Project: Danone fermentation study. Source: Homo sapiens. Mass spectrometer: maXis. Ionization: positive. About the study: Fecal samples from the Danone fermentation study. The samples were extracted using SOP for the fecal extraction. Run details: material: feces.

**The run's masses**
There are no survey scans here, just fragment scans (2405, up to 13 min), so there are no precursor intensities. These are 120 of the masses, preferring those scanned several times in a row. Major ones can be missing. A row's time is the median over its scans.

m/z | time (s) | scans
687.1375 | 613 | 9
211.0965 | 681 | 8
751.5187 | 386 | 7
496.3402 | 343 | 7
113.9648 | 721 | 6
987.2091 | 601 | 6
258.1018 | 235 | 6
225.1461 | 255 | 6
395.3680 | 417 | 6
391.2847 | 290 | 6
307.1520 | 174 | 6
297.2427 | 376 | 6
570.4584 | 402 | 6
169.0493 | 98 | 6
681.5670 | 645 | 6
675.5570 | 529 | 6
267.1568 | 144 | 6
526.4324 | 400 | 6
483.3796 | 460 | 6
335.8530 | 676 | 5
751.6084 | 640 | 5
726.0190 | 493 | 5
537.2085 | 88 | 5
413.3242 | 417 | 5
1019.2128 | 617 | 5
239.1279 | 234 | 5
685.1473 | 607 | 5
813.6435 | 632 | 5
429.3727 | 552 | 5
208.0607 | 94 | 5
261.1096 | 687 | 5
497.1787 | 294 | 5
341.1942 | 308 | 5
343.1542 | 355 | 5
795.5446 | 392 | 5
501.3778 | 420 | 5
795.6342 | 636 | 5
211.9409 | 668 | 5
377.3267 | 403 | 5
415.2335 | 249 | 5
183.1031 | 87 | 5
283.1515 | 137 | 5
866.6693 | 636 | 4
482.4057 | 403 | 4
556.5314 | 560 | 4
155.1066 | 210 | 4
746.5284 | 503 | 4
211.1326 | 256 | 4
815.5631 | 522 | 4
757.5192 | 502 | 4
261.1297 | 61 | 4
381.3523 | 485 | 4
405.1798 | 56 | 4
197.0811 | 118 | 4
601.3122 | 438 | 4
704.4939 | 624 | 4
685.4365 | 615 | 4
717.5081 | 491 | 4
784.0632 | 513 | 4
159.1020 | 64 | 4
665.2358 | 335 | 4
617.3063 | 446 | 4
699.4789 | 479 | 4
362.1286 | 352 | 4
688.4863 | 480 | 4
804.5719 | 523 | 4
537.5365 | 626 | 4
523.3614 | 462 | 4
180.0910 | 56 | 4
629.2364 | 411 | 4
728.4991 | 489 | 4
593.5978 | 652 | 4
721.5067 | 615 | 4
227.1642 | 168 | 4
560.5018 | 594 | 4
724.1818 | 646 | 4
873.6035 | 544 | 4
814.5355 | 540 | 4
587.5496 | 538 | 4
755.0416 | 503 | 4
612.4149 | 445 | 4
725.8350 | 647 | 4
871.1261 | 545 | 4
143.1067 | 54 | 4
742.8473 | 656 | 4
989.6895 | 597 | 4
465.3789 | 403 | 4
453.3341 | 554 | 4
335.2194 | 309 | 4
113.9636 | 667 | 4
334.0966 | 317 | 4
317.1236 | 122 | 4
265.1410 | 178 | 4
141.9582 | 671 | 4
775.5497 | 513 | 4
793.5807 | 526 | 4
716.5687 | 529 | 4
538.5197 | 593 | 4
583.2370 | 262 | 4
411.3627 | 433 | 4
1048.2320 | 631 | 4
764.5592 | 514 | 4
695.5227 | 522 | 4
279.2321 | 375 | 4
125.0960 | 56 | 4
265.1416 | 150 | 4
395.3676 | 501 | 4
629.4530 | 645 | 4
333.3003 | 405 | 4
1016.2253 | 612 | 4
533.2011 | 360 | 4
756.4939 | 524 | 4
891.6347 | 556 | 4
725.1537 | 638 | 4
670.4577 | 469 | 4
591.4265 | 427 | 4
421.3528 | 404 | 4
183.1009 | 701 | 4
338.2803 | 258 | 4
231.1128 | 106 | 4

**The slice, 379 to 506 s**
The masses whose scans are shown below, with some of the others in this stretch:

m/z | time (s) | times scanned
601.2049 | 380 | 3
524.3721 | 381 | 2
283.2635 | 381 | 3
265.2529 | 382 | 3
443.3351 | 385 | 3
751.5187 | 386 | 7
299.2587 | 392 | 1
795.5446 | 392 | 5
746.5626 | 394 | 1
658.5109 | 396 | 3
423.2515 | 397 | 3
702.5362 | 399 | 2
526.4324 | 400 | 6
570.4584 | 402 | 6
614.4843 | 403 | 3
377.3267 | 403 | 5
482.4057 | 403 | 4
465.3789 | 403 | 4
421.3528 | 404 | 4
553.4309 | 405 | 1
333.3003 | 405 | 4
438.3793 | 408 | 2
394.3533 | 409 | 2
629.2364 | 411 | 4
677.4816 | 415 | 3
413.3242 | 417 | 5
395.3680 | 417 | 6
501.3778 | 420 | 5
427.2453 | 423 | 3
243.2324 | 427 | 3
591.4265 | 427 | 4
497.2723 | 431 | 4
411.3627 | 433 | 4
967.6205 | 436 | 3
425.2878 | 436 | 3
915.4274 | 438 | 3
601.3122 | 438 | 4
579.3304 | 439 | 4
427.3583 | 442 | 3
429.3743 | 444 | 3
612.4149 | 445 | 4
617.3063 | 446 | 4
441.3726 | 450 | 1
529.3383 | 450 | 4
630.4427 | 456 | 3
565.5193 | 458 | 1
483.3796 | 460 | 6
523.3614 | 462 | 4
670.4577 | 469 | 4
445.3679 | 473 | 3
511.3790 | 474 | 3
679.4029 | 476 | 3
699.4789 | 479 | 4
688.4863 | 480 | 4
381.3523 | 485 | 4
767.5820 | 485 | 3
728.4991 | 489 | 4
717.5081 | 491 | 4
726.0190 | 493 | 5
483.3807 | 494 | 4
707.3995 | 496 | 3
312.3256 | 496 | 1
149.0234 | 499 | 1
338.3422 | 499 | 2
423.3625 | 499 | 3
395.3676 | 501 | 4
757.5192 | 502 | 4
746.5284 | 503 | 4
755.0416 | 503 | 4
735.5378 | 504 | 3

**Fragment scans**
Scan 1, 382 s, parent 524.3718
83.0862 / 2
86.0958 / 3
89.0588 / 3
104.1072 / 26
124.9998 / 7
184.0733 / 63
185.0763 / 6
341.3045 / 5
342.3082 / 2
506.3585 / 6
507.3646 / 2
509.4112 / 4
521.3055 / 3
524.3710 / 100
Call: Lipid: LPC 18:0 (C26H54NO7P, [M+H]+).
Peaks: 86.0958 C5H12N+; 104.1072 C5H14NO+; 124.9998 C2H6O4P+; 184.0733 C5H15NO4P+; 341.3045 C21H41O3+ (loss of C5H14NO4P); 506.3585 C26H53NO6P+ (loss of H2O); 524.3710 C26H55NO7P+ precursor

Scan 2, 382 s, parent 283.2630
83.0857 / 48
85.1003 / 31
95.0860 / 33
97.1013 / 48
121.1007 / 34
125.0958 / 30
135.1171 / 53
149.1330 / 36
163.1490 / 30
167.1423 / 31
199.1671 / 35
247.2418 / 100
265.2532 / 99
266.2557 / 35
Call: Composition C18H35O2+; not identified further. Estimated probability 1.00.
Peaks: 83.0857 C6H11+; 85.1003 C6H13+ (loss of C12H22O2); 95.0860 C7H11+ (loss of C11H24O2); 97.1013 C7H13+ (loss of C11H22O2); 121.1007 C9H13+; 125.0958 C8H13O+ (loss of C10H22O); 135.1171 C10H15+; 149.1330 C11H17+; 167.1423 C11H19O+ (loss of C7H16O); 247.2418 C18H31+ (loss of 2 H2O); 265.2532 C18H33O+ (loss of H2O)

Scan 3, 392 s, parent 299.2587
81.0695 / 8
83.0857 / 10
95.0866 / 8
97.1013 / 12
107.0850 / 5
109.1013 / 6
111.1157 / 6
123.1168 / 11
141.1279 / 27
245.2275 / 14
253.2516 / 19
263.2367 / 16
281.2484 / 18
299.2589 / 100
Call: Composition C18H35O3+; not identified further. Estimated probability 1.00.
Peaks: 81.0695 C6H9+; 83.0857 C6H11+; 97.1013 C7H13+; 107.0850 C8H11+; 109.1013 C8H13+ (loss of C10H22O3); 123.1168 C9H15+ (loss of C9H20O3); 141.1279 C9H17O+ (loss of C9H18O2); 245.2275 C18H29+ (loss of 3 H2O); 253.2516 C17H33O+ (loss of CH2O2); 263.2367 C18H31O+ (loss of 2 H2O); 281.2484 C18H33O2+ (loss of H2O); 299.2589 C18H35O3+ precursor

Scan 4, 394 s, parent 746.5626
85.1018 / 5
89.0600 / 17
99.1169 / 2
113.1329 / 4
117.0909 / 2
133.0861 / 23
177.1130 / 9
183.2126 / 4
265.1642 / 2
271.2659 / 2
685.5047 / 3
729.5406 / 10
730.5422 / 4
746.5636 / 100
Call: C37H80NO13+; most likely C37H76O13 as [M+NH4]+. No structure assigned. Estimated probability 0.95. Class: Organooxygen compounds.
Peaks: 85.1018 C6H13+; 89.0600 C4H9O2+; 99.1169 C7H15+; 113.1329 C8H17+; 117.0909 C6H13O2+; 133.0861 C6H13O3+; 177.1130 C8H17O4+; 265.1642 C12H25O6+; 746.5636 C37H80NO13+ precursor
Chance of each structure for C37H76O13 [M+NH4]+: CCCCCCCCCCCCCOCCOCCOCCOCCOCCOCCOCCOCCOCCOCCOCCOCCO, p=34%; CC(C)CCCCCCCCCCOCCOCCOCCOCCOCCOCCOCCOCCOCCOCCOCCOCCO, p=6%; something else, p=60%

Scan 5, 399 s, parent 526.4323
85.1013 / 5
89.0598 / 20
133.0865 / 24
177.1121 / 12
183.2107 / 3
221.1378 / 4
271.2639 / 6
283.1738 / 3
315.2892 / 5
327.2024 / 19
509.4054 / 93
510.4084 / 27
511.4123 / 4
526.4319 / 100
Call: C27H60NO8+; most likely C27H56O8 as [M+NH4]+. No structure assigned. Estimated probability 0.92. Class: Organooxygen compounds.
Peaks: 85.1013 C6H13+; 271.2639 C17H35O2+; 327.2024 C14H31O8+ (loss of C13H29N); 509.4054 C27H57O8+ (loss of NH3); 526.4319 C27H60NO8+ precursor
Chance of each structure for C27H56O8 [M+NH4]+: CCCCCCCCCCCCCOCCOCCOCCOCCOCCOCCOCCO, p=23%; CC(C)CCCCCCCCCCOCCOCCOCCOCCOCCOCCOCCO, p=16%; something else, p=61%

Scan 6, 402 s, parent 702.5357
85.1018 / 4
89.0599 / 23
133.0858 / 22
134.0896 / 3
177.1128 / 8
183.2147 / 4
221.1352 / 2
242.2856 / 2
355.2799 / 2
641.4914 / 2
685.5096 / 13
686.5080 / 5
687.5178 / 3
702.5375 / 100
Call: Composition C35H76NO12+; not identified further. Estimated probability 0.98. Class: Organooxygen compounds.
Peaks: 85.1018 C6H13+; 89.0599 C4H9O2+; 133.0858 C6H13O3+; 177.1128 C8H17O4+; 685.5096 C35H73O12+ (loss of NH3); 686.5080 C34H72NO12+ (loss of CH4); 702.5375 C35H76NO12+ precursor

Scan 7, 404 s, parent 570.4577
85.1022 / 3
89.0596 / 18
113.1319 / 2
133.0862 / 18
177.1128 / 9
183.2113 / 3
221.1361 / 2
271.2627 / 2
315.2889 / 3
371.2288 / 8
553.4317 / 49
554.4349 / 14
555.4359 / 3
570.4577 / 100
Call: C29H64NO9+; most likely C29H60O9 as [M+NH4]+. No structure assigned. Estimated probability 0.97. Class: Organooxygen compounds.
Peaks: 89.0596 C4H9O2+; 133.0862 C6H13O3+; 177.1128 C8H17O4+; 183.2113 C13H27+; 271.2627 C17H35O2+; 371.2288 C16H35O9+ (loss of C13H29N); 553.4317 C29H61O9+ (loss of NH3); 570.4577 C29H64NO9+ precursor
Chance of each structure for C29H60O9 [M+NH4]+: CCCCCCCCCCCCCOCCOCCOCCOCCOCCOCCOCCOCCO, p=33%; CC(C)CCCCCCCCCCOCCOCCOCCOCCOCCOCCOCCOCCO, p=7%; something else, p=60%

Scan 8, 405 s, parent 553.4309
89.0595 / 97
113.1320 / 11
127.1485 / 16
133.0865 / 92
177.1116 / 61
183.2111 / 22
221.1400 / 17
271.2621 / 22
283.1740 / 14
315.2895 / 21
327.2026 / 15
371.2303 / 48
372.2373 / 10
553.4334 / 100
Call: Comes out with scan 7, and the two masses fit one molecule, C29H60O9, as [M+NH4]+ there and [M+H]+ here. That would make the ion C29H61O9+.
Peaks: 89.0595 C4H9O2+; 113.1320 C8H17+; 127.1485 C9H19+; 133.0865 C6H13O3+; 177.1116 C8H17O4+; 183.2111 C13H27+; 271.2621 C17H35O2+; 283.1740 C12H27O7+; 315.2895 C19H39O3+; 327.2026 C14H31O8+; 553.4334 C29H61O9+ precursor
Chance of each structure for C29H60O9 [M+H]+: CCCCCCCCCCCCCOCCOCCOCCOCCOCCOCCOCCOCCO, p=36%; CC(C)CCCCCCCCCCOCCOCCOCCOCCOCCOCCOCCOCCO, p=5%; something else, p=59%

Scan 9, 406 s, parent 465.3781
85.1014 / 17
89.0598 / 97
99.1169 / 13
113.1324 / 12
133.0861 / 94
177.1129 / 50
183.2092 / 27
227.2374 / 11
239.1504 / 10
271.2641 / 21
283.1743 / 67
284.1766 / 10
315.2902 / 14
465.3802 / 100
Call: C25H53O7+; most likely C25H52O7 as [M+H]+. No structure assigned. Estimated probability 0.99.
Peaks: 85.1014 C6H13+; 99.1169 C7H15+; 113.1324 C8H17+; 227.2374 C15H31O+; 271.2641 C17H35O2+ (loss of C8H18O5); 283.1743 C12H27O7+ (loss of C13H26); 315.2902 C19H39O3+ (loss of C6H14O4); 465.3802 C25H53O7+ precursor
Chance of each structure for C25H52O7 [M+H]+: CCCCCCCCCCCCCOCCOCCOCCOCCOCCOCCO, p=34%; CC(C)CCCCCCCCCCOCCOCCOCCOCCOCCOCCO, p=13%; something else, p=53%

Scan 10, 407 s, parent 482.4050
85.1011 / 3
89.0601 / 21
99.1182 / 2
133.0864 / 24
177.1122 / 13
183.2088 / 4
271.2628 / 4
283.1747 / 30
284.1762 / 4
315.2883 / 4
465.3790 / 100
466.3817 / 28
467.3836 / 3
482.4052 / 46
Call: Comes out with scan 9, and together they fit one molecule, C25H52O7, as [M+H]+ there and [M+NH4]+ here. That would make the ion C25H56NO7+.
Peaks: 283.1747 C12H27O7+ (loss of C13H29N); 465.3790 C25H53O7+ (loss of NH3); 482.4052 C25H56NO7+ precursor
Chance of each structure for C25H52O7 [M+NH4]+: CCCCCCCCCCCCCOCCOCCOCCOCCOCCOCCO, p=33%; CC(C)CCCCCCCCCCOCCOCCOCCOCCOCCOCCO, p=15%; something else, p=52%

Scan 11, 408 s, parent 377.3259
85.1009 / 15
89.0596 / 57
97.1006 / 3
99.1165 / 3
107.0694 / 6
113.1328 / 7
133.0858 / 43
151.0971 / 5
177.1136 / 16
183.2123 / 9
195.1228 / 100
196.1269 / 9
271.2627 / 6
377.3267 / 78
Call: Composition C21H45O5+; not identified further. Estimated probability 1.00. Class: Organooxygen compounds.
Peaks: 85.1009 C6H13+; 107.0694 C4H11O3+; 113.1328 C8H17+; 151.0971 C6H15O4+; 195.1228 C8H19O5+ (loss of C13H26); 271.2627 C17H35O2+ (loss of C4H10O3); 377.3267 C21H45O5+ precursor

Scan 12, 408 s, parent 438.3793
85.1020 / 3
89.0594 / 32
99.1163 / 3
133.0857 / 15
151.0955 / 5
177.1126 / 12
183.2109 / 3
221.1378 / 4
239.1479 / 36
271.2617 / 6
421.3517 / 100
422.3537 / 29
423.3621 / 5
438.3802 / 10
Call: C23H52NO6+; most likely C23H48O6 as [M+NH4]+. No structure assigned. Estimated probability 0.97. Class: Organooxygen compounds.
Peaks: 151.0955 C6H15O4+; 239.1479 C10H23O6+ (loss of C13H29N); 421.3517 C23H49O6+ (loss of NH3); 438.3802 C23H52NO6+ precursor
Chance of each structure for C23H48O6 [M+NH4]+: 2-[2-[2-[2-(2-tridecoxyethoxy)ethoxy]ethoxy]ethoxy]ethanol, CCCCCCCCCCCCCOCCOCCOCCOCCOCCO, p=37%; CCCCCCCCCCC(C)COCCOCCOCCOCCOCCO (in silico), p=3%; something else, p=60%

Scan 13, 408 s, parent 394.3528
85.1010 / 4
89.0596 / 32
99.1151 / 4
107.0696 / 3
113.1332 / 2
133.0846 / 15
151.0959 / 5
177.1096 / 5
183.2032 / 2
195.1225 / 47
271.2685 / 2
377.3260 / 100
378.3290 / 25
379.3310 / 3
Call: C21H48NO5+; most likely C21H44O5 as [M+NH4]+. No structure assigned. Estimated probability 0.92. Class: Organooxygen compounds.
Peaks: 151.0959 C6H15O4+; 195.1225 C8H19O5+ (loss of C13H29N); 377.3260 C21H45O5+ (loss of NH3)
Chance of each structure for C21H44O5 [M+NH4]+: 2-[2-[2-(2-tridecoxyethoxy)ethoxy]ethoxy]ethanol, CCCCCCCCCCCCCOCCOCCOCCOCCO, p=26%; 2-[2-[2-[2-(11-methyldodecoxy)ethoxy]ethoxy]ethoxy]ethanol, CC(C)CCCCCCCCCCOCCOCCOCCOCCO, p=3%; something else, p=71%

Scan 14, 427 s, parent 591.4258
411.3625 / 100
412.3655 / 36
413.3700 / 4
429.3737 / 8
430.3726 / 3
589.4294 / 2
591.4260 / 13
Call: C35H59O7+; most likely C35H58O7 as [M+H]+. No structure assigned. Estimated probability 0.95.
Peaks: 411.3625 C29H47O+ (loss of C6H12O6); 429.3737 C29H49O2+ (loss of C6H10O5); 591.4260 C35H59O7+ precursor
Chance of each structure for C35H58O7 [M+H]+: CCC(CCC(C)C1CCC2C3C(=O)C=C4CC(OC5OC(CO)C(O)C(O)C5O)CCC4(C)C3CCC12C)C(C)C, p=47%; something else, p=53%

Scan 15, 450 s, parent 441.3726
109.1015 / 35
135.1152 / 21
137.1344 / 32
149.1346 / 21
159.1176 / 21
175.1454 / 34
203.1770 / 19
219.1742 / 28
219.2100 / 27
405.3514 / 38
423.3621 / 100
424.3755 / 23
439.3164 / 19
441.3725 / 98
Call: Composition C30H49O2+; not identified further. Estimated probability 1.00.
Peaks: 109.1015 C8H13+; 159.1176 C12H15+; 219.1742 C15H23O+; 219.2100 C16H27+; 405.3514 C30H45+ (loss of 2 H2O); 423.3621 C30H47O+ (loss of H2O); 441.3725 C30H49O2+ precursor

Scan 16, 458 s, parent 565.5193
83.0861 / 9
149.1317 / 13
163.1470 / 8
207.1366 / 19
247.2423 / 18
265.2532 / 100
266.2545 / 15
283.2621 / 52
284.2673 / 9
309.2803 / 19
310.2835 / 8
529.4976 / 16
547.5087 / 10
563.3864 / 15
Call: Composition C36H69O4+; not identified further. Estimated probability 1.00. Class: Fatty Acyls.
Peaks: 83.0861 C6H11+; 149.1317 C11H17+; 247.2423 C18H31+; 265.2532 C18H33O+; 283.2621 C18H35O2+; 309.2803 C20H37O2+; 529.4976 C36H65O2+ (loss of 2 H2O); 547.5087 C36H67O3+ (loss of H2O)

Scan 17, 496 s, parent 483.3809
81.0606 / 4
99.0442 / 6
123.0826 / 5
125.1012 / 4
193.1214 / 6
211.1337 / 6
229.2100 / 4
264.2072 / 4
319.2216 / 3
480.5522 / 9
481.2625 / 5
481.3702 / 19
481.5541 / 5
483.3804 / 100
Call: Best ion formula, uncertain: C32H51O3+. A better scan would help confirm this.

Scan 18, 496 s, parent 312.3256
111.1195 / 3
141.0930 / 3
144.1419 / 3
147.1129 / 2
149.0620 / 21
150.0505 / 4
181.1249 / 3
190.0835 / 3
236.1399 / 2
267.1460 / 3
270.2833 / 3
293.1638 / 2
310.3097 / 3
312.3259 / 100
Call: Best ion formula, uncertain: C20H42NO+. A better scan would help confirm this.

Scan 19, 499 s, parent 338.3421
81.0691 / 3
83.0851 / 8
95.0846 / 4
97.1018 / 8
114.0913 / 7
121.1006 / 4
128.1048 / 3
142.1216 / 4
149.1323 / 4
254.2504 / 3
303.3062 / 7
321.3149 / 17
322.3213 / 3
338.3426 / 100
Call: C22H44NO+; most likely C22H43NO as [M+H]+. No structure assigned. Estimated probability 0.96. Class: Fatty Acyls.
Peaks: 81.0691 C6H9+; 83.0851 C6H11+; 95.0846 C7H11+; 97.1018 C7H13+; 114.0913 C6H12NO+; 121.1006 C9H13+; 149.1323 C11H17+; 303.3062 C22H39+ (loss of H2O + NH3); 321.3149 C22H41O+ (loss of NH3); 338.3426 C22H44NO+ precursor

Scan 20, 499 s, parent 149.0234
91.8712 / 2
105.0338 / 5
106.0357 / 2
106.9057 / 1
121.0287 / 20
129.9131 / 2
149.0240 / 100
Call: Composition C8H5O3+; not identified further. Estimated probability 0.99.
Peaks: 105.0338 C7H5O+ (loss of CO2); 121.0287 C7H5O2+ (loss of CO); 149.0240 C8H5O3+ precursor

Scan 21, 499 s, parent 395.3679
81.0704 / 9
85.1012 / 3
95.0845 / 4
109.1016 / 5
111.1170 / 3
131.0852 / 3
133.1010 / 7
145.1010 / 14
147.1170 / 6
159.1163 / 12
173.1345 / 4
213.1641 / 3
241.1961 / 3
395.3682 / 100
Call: Best ion formula, uncertain: C29H47+. Estimated probability 0.88. Class: Steroids and steroid derivatives.
Peaks: 81.0704 C6H9+; 85.1012 C6H13+; 109.1016 C8H13+; 111.1170 C8H15+; 131.0852 C10H11+; 133.1010 C10H13+; 145.1010 C11H13+; 147.1170 C11H15+; 159.1163 C12H15+; 213.1641 C16H21+ (loss of C13H26); 241.1961 C18H25+ (loss of C11H22); 395.3682 C29H47+ precursor
Chance of each structure: Ikshusterol, CCC(CCC(C)C1CCC2C3C(O)C=C4CC(O)CCC4(C)C3CCC12C)C(C)C as [M+H-2H2O]+, p=19%; Stigmast-4-ene-3,6-diol, CCC(CCC(C)C1CCC2C3CC(O)C4=CC(O)CCC4(C)C3CCC12C)C(C)C as [M+H-2H2O]+, p=4%; CCC(CCC(C)C1CCC2C3C=CC4=CC=CCC4(C)C3CCC12C)C(C)C as [M+H]+, p=4%; something else, p=73%

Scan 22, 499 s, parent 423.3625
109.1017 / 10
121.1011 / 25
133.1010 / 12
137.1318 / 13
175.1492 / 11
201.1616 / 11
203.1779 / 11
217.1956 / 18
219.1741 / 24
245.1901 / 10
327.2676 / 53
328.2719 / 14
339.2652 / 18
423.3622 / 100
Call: C30H47O+; most likely C30H46O as [M+H]+. No structure assigned. Estimated probability 0.83.
Peaks: 109.1017 C8H13+; 121.1011 C9H13+; 133.1010 C10H13+; 137.1318 C10H17+; 217.1956 C16H25+; 219.1741 C15H23O+; 245.1901 C17H25O+ (loss of C13H22); 327.2676 C23H35O+ (loss of C7H12); 423.3622 C30H47O+ precursor

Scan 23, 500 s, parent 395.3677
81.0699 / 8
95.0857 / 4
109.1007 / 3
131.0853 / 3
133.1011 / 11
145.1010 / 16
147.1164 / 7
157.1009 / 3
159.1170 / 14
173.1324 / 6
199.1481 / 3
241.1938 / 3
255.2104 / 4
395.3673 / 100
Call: Best ion formula, uncertain: C29H47+. Estimated probability 0.88. Class: Steroids and steroid derivatives.
Peaks: 81.0699 C6H9+; 95.0857 C7H11+; 109.1007 C8H13+; 131.0853 C10H11+; 133.1011 C10H13+; 145.1010 C11H13+; 147.1164 C11H15+; 157.1009 C12H13+; 159.1170 C12H15+; 173.1324 C13H17+; 199.1481 C15H19+ (loss of C14H28); 241.1938 C18H25+ (loss of C11H22); 255.2104 C19H27+ (loss of C10H20); 395.3673 C29H47+ precursor
Chance of each structure: Ikshusterol, CCC(CCC(C)C1CCC2C3C(O)C=C4CC(O)CCC4(C)C3CCC12C)C(C)C as [M+H-2H2O]+, p=19%; Stigmast-4-ene-3,6-diol, CCC(CCC(C)C1CCC2C3CC(O)C4=CC(O)CCC4(C)C3CCC12C)C(C)C as [M+H-2H2O]+, p=4%; CCC(CCC(C)C1CCC2C3C=CC4=CC=CCC4(C)C3CCC12C)C(C)C as [M+H]+, p=4%; something else, p=73%

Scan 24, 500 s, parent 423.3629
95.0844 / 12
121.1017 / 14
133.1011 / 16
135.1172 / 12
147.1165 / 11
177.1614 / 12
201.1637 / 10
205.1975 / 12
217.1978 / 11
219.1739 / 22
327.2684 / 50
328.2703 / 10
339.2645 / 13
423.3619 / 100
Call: C30H47O+; most likely C30H46O as [M+H]+. No structure assigned. Estimated probability 0.81.
Peaks: 121.1017 C9H13+; 133.1011 C10H13+; 135.1172 C10H15+; 147.1165 C11H15+; 201.1637 C15H21+; 219.1739 C15H23O+; 327.2684 C23H35O+ (loss of C7H12); 423.3619 C30H47O+ precursor

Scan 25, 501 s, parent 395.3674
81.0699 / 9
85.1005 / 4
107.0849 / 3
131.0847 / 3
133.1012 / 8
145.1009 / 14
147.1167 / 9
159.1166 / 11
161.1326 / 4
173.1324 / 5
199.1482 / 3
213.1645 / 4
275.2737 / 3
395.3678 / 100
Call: Best ion formula, uncertain: C29H47+. Estimated probability 0.88. Class: Steroids and steroid derivatives.
Peaks: 81.0699 C6H9+; 85.1005 C6H13+; 107.0849 C8H11+; 131.0847 C10H11+; 133.1012 C10H13+; 145.1009 C11H13+; 147.1167 C11H15+; 159.1166 C12H15+; 161.1326 C12H17+; 173.1324 C13H17+; 199.1482 C15H19+ (loss of C14H28); 213.1645 C16H21+ (loss of C13H26); 275.2737 C20H35+ (loss of C9H12); 395.3678 C29H47+ precursor
Chance of each structure: Ikshusterol, CCC(CCC(C)C1CCC2C3C(O)C=C4CC(O)CCC4(C)C3CCC12C)C(C)C as [M+H-2H2O]+, p=19%; Stigmast-4-ene-3,6-diol, CCC(CCC(C)C1CCC2C3CC(O)C4=CC(O)CCC4(C)C3CCC12C)C(C)C as [M+H-2H2O]+, p=4%; CCC(CCC(C)C1CCC2C3C=CC4=CC=CCC4(C)C3CCC12C)C(C)C as [M+H]+, p=4%; something else, p=73%

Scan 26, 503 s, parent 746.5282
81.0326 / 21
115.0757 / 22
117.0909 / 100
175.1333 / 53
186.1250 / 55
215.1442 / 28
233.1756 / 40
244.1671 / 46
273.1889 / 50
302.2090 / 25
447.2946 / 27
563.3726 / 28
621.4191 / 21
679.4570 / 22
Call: Low-mass fragments fit 115.0757 C6H11O2+.

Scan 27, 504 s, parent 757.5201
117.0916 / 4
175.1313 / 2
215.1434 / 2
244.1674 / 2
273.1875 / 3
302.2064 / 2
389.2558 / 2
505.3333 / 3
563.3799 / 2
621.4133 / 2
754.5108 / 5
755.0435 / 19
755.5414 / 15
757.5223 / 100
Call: Low-mass fragments fit 117.0916 C6H13O2+.

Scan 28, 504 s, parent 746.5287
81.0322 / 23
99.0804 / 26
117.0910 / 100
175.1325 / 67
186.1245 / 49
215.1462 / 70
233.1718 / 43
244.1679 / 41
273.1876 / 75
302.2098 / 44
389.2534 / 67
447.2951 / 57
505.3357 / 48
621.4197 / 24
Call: Low-mass fragments fit 117.0910 C6H13O2+, 99.0804 C6H11O+.

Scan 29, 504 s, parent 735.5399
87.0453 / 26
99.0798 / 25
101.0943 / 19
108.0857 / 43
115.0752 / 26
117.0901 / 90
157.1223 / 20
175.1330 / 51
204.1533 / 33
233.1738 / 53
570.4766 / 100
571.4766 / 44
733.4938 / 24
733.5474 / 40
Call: Low-mass fragments fit 157.1223 C9H17O2+.

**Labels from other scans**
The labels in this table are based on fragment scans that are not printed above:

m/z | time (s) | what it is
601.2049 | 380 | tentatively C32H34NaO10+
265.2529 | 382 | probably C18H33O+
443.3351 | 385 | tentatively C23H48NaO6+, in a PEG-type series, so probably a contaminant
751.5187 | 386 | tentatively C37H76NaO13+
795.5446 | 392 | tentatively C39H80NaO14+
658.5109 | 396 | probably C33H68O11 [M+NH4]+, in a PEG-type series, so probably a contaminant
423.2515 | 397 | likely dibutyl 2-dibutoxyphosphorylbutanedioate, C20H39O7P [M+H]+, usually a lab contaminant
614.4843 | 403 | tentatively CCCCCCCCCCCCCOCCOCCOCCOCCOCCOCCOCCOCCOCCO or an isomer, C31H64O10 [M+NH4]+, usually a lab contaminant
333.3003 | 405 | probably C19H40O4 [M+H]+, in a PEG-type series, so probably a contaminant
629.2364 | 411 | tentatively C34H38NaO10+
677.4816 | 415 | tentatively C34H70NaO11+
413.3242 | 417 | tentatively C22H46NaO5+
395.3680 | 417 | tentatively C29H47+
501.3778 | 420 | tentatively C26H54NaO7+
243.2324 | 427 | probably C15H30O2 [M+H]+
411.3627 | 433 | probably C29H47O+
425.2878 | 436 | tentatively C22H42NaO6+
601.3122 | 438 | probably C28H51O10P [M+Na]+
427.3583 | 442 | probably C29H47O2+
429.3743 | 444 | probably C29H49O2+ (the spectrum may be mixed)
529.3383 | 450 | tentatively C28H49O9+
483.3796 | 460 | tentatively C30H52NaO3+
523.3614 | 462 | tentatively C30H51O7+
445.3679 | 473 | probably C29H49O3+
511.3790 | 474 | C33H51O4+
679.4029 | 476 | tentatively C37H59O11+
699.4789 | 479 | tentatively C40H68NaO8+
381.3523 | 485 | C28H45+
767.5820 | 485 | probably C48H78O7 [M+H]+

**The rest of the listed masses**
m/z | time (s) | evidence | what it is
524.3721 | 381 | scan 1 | LPC 18:0, C26H54NO7P [M+H]+
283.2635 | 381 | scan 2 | C18H35O2+
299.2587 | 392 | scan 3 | C18H35O3+
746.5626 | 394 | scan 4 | probably C37H76O13 [M+NH4]+, in a PEG-type series, so probably a contaminant
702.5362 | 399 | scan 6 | C35H76NO12+, in a PEG-type series, so probably a contaminant
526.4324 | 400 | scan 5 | probably C27H56O8 [M+NH4]+, in a PEG-type series, so probably a contaminant
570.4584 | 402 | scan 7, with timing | probably [M+NH4]+ of the molecule that gives 553.4309 (C29H60O9), in a PEG-type series, so probably a contaminant
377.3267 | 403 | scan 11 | C21H45O5+, in a PEG-type series, so probably a contaminant
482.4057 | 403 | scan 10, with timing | probably [M+NH4]+ of the molecule that gives 465.3789 (C25H52O7), in a PEG-type series, so probably a contaminant
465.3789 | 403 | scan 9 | probably C25H52O7 [M+H]+, in a PEG-type series, so probably a contaminant
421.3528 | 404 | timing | probably [M+H]+ of the molecule that gives 438.3793 (C23H48O6), in a PEG-type series, so probably a contaminant
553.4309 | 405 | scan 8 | probably C29H60O9 [M+H]+, in a PEG-type series, so probably a contaminant
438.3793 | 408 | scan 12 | probably C23H48O6 [M+NH4]+, in a PEG-type series, so probably a contaminant
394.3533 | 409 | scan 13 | probably C21H44O5 [M+NH4]+, in a PEG-type series, so probably a contaminant
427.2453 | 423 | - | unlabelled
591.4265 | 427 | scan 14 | probably C35H58O7 [M+H]+
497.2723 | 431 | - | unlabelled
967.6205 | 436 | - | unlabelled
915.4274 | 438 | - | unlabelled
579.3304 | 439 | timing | probably [M+H]+ of the molecule that gives 601.3122 (C28H51O10P)
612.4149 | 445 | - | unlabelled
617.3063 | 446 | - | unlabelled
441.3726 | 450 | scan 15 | C30H49O2+
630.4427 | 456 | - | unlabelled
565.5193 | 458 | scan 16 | C36H69O4+
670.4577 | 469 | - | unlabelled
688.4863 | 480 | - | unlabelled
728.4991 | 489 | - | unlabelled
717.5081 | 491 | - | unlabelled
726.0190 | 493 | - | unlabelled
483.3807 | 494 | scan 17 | tentatively C32H51O3+
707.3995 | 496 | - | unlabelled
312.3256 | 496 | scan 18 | tentatively C20H42NO+
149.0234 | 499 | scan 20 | C8H5O3+
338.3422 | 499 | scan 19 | probably C22H43NO [M+H]+
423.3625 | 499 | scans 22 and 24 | probably C30H46O [M+H]+
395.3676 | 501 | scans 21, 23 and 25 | tentatively C29H47+
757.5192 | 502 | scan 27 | unlabelled
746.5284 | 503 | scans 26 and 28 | unlabelled
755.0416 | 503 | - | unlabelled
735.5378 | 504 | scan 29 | unlabelled

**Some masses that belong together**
- At 403 s, 2 masses probably come from one molecule, C25H52O7, in a PEG-type series, so probably a contaminant: 465.3789 [M+H]+ and 482.4057 [M+NH4]+.
- At 405 s, 2 masses probably come from one molecule, C29H60O9, in a PEG-type series, so probably a contaminant: 553.4309 [M+H]+ and 570.4584 [M+NH4]+.
- At 408 s, 2 masses probably come from one molecule, C23H48O6, in a PEG-type series, so probably a contaminant: 438.3793 [M+NH4]+ and 421.3528 [M+H]+.
- At 438 s, 2 masses probably come from one molecule, C28H51O10P: 601.3122 [M+Na]+ and 579.3304 [M+H]+.